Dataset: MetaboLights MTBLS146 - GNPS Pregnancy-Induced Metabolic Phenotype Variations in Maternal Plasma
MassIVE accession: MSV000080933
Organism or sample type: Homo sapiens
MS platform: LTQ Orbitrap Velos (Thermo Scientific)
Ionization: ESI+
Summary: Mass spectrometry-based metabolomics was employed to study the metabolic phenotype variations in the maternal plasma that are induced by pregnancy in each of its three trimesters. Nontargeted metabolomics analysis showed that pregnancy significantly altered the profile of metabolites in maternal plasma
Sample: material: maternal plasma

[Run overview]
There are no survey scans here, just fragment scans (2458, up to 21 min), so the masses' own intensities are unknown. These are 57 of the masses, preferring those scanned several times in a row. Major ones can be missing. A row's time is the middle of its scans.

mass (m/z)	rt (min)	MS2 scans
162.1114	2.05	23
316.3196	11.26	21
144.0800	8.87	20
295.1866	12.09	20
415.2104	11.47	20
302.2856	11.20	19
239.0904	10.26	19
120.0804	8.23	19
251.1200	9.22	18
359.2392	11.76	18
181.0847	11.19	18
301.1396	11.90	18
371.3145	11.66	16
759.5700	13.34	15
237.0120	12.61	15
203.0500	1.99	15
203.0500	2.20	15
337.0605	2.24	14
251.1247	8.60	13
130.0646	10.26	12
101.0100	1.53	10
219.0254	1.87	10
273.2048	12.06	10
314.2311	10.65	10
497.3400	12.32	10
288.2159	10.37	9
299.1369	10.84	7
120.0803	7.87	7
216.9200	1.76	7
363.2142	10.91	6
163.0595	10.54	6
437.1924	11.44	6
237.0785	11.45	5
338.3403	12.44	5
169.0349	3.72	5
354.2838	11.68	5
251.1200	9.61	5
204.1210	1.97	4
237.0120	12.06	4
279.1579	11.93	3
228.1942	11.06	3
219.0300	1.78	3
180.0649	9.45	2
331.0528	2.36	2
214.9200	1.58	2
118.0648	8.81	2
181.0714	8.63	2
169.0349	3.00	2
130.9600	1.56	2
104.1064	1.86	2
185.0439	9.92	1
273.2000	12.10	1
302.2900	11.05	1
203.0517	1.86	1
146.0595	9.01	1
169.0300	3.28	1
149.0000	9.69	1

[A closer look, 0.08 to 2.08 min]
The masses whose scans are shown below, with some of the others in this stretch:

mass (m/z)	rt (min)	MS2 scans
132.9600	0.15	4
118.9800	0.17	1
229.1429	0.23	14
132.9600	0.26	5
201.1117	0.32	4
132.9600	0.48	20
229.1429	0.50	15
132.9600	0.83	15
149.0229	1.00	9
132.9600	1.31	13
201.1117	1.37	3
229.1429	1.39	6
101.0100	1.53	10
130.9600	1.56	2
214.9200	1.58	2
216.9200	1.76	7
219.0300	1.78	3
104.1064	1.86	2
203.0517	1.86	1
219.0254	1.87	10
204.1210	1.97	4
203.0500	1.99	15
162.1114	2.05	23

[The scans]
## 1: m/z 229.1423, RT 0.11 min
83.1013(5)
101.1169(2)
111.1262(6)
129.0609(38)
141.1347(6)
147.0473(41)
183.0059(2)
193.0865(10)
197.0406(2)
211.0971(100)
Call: Ion formula probably C12H21O4+. A better scan would help confirm this. Some main peaks are unassigned, so the spectrum may be mixed.

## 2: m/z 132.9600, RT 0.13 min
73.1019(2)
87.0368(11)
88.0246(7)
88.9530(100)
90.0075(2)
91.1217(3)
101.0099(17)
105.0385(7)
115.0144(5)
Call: Likely inorganic or metal-containing ion. A better scan would help confirm this. Confidence 0.78.

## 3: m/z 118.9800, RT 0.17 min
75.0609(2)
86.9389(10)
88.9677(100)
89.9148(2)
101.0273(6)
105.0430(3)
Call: Likely inorganic or metal-containing ion. A better scan would help confirm this. Confidence 0.78.

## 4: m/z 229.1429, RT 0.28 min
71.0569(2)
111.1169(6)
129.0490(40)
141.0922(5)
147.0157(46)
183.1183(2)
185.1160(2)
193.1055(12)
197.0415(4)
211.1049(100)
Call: Ion formula probably C12H21O4+. A better scan would help confirm this. Some main peaks are unassigned, so the spectrum may be mixed.

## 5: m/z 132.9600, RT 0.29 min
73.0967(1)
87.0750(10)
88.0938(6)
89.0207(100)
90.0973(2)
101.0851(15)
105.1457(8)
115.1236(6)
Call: Likely inorganic or metal-containing ion. A better scan would help confirm this. Confidence 0.78.

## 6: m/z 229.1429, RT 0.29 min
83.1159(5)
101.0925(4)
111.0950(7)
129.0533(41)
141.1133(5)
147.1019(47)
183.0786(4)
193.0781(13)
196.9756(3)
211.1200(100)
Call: Ion formula probably C12H21O4+. A better scan would help confirm this. Some main peaks are unassigned, so the spectrum may be mixed.

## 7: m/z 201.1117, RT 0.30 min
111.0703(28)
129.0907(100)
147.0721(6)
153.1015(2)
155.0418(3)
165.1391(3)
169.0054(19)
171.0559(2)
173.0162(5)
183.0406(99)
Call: Ion formula probably C10H17O4+. A better scan would help confirm this. Some main peaks are unassigned, so the spectrum may be mixed.

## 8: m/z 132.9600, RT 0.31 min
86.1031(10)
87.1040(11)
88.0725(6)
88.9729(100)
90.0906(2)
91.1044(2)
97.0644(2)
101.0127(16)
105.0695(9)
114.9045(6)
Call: Likely inorganic or metal-containing ion. A better scan would help confirm this. Confidence 0.78.

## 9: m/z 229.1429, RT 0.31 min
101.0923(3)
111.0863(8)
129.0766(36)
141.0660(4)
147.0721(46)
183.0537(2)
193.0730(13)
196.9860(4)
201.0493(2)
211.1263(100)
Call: Ion formula probably C12H21O4+. A better scan would help confirm this. Some main peaks are unassigned, so the spectrum may be mixed.

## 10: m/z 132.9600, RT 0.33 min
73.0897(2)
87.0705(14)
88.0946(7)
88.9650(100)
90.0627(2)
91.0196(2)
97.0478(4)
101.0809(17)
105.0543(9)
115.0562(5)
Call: Likely inorganic or metal-containing ion. Confidence 0.80.

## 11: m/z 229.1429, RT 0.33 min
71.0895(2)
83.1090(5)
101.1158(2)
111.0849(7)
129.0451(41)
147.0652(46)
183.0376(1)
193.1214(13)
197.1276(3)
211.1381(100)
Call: Mass differences fit 2 H2O to 193.1214. Ion formula probably C12H21O4+. A better scan would help confirm this. Some main peaks are unassigned, so the spectrum may be mixed.

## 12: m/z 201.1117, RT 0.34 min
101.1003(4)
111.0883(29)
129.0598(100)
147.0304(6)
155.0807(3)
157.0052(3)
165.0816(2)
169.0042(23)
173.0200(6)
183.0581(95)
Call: Ion formula probably C10H17O4+. A better scan would help confirm this. Some main peaks are unassigned, so the spectrum may be mixed.

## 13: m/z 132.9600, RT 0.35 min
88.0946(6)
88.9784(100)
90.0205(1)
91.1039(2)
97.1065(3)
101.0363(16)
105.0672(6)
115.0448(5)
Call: Likely inorganic or metal-containing ion. A better scan would help confirm this. Confidence 0.78.

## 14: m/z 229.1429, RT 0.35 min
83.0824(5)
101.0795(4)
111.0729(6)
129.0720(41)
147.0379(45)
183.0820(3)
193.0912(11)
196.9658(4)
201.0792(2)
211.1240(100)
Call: The ion is C12H21O4+. A better scan would help confirm this. Some main peaks are unassigned, so the spectrum may be mixed.

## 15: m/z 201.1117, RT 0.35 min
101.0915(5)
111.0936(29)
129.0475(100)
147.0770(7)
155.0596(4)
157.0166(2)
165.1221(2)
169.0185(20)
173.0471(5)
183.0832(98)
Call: Ion formula probably C10H17O4+. A better scan would help confirm this. Some main peaks are unassigned, so the spectrum may be mixed.

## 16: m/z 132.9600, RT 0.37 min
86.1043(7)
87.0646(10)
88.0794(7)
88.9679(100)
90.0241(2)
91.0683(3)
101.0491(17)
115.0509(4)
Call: Likely inorganic or metal-containing ion. A better scan would help confirm this. Confidence 0.78.

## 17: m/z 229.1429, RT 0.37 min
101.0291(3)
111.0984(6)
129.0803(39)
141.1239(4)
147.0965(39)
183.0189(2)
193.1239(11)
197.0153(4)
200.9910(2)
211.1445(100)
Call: Ion formula probably C12H21O4+. A better scan would help confirm this. Some main peaks are unassigned, so the spectrum may be mixed.

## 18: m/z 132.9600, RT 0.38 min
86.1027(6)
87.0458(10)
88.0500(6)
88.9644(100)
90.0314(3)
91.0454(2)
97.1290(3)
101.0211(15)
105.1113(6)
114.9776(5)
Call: Likely inorganic or metal-containing ion. A better scan would help confirm this. Confidence 0.78.

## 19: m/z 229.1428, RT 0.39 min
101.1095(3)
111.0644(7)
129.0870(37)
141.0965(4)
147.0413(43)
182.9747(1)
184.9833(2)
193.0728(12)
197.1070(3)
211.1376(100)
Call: The ion is C12H21O4+. A better scan would help confirm this. Some main peaks are unassigned, so the spectrum may be mixed.

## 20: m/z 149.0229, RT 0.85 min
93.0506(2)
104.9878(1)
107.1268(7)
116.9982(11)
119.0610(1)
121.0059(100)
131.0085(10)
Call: Ion formula probably C8H5O3+. A better scan would help confirm this. Some main peaks are unassigned, so the spectrum may be mixed.

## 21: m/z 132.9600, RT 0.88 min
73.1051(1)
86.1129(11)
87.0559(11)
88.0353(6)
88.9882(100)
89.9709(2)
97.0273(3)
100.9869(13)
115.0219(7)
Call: Likely inorganic or metal-containing ion. A better scan would help confirm this. Confidence 0.78.

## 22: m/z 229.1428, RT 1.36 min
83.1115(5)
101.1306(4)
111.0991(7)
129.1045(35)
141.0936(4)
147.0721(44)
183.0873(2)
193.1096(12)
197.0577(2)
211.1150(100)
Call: Ion formula probably C12H21O4+. A better scan would help confirm this. Some main peaks are unassigned, so the spectrum may be mixed.

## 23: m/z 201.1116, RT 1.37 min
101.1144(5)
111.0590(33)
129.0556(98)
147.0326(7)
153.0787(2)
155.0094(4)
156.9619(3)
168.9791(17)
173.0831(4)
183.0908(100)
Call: Ion formula probably C10H17O4+. A better scan would help confirm this. Some main peaks are unassigned, so the spectrum may be mixed.

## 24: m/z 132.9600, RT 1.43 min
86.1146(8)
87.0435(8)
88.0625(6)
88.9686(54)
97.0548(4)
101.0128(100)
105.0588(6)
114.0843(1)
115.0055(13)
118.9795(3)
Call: Likely inorganic or metal-containing ion. A better scan would help confirm this. Confidence 0.78.

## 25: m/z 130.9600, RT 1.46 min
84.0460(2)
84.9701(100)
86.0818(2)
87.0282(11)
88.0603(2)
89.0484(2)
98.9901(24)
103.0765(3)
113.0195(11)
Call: Likely inorganic or metal-containing ion. A better scan would help confirm this. Confidence 0.78.

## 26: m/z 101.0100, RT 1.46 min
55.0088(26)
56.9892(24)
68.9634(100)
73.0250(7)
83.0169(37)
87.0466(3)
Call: Likely inorganic or metal-containing ion. A better scan would help confirm this. Confidence 0.78.

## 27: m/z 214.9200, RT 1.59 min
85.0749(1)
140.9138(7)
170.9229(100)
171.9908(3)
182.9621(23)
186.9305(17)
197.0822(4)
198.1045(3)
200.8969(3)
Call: Likely inorganic or metal-containing ion. Confidence 0.80.

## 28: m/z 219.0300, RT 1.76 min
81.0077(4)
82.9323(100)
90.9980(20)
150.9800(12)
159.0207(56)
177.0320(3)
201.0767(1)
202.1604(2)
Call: Likely inorganic or metal-containing ion. A better scan would help confirm this. Confidence 0.78.

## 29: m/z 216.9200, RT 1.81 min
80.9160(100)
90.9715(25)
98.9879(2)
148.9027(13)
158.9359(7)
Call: Likely inorganic or metal-containing ion. A better scan would help confirm this. Confidence 0.78.

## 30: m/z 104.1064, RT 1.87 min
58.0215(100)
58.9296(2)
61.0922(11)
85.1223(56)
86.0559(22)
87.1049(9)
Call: Ion formula probably C5H14NO+. A better scan would help confirm this. Some main peaks are unassigned, so the spectrum may be mixed.

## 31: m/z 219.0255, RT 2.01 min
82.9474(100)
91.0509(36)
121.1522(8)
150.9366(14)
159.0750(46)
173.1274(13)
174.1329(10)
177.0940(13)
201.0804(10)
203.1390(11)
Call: Likely inorganic or metal-containing ion. A better scan would help confirm this. Confidence 0.76.

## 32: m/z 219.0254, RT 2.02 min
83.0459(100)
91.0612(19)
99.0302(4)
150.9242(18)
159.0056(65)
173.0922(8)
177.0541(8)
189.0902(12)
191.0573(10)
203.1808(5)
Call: Likely inorganic or metal-containing ion. A better scan would help confirm this. Confidence 0.76.

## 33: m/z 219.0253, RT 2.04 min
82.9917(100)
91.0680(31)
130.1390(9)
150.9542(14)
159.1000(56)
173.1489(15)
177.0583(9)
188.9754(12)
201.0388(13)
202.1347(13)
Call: Likely inorganic or metal-containing ion. A better scan would help confirm this. Confidence 0.75.

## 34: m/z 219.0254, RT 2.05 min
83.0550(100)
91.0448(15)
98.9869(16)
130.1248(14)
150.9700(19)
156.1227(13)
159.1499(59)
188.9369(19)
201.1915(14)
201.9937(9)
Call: Likely inorganic or metal-containing ion. A better scan would help confirm this. Confidence 0.76.

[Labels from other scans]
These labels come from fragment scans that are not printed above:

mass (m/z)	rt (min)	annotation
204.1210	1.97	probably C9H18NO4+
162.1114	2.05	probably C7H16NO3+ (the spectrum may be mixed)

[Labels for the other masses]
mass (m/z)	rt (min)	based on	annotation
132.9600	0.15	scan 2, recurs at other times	probably an inorganic or metal-containing ion (perhaps background, or a peak's tail)
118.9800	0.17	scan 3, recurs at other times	probably an inorganic or metal-containing ion (perhaps background, or a peak's tail)
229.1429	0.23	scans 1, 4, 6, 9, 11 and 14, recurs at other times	tentatively C12H21O4+ (the spectrum may be mixed) (perhaps background, or a peak's tail)
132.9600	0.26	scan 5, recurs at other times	probably an inorganic or metal-containing ion (perhaps background, or a peak's tail)
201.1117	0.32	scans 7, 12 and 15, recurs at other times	tentatively C10H17O4+ (the spectrum may be mixed) (perhaps background, or a peak's tail)
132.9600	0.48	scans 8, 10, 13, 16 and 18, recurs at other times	probably an inorganic or metal-containing ion (perhaps background, or a peak's tail)
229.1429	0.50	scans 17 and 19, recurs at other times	tentatively C12H21O4+ (the spectrum may be mixed) (perhaps background, or a peak's tail)
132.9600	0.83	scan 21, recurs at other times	probably an inorganic or metal-containing ion (perhaps background, or a peak's tail)
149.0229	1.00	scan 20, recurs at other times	tentatively C8H5O3+ (the spectrum may be mixed) (perhaps background, or a peak's tail)
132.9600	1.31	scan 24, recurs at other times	probably an inorganic or metal-containing ion (perhaps background, or a peak's tail)
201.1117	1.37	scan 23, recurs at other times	tentatively C10H17O4+ (the spectrum may be mixed) (perhaps background, or a peak's tail)
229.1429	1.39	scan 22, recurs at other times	tentatively C12H21O4+ (the spectrum may be mixed) (perhaps background, or a peak's tail)
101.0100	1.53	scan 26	probably an inorganic or metal-containing ion
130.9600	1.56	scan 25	probably an inorganic or metal-containing ion
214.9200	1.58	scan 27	probably an inorganic or metal-containing ion
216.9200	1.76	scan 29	probably an inorganic or metal-containing ion
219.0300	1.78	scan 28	probably an inorganic or metal-containing ion
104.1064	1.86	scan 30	tentatively C5H14NO+ (the spectrum may be mixed)
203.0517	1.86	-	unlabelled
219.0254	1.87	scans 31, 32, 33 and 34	probably an inorganic or metal-containing ion
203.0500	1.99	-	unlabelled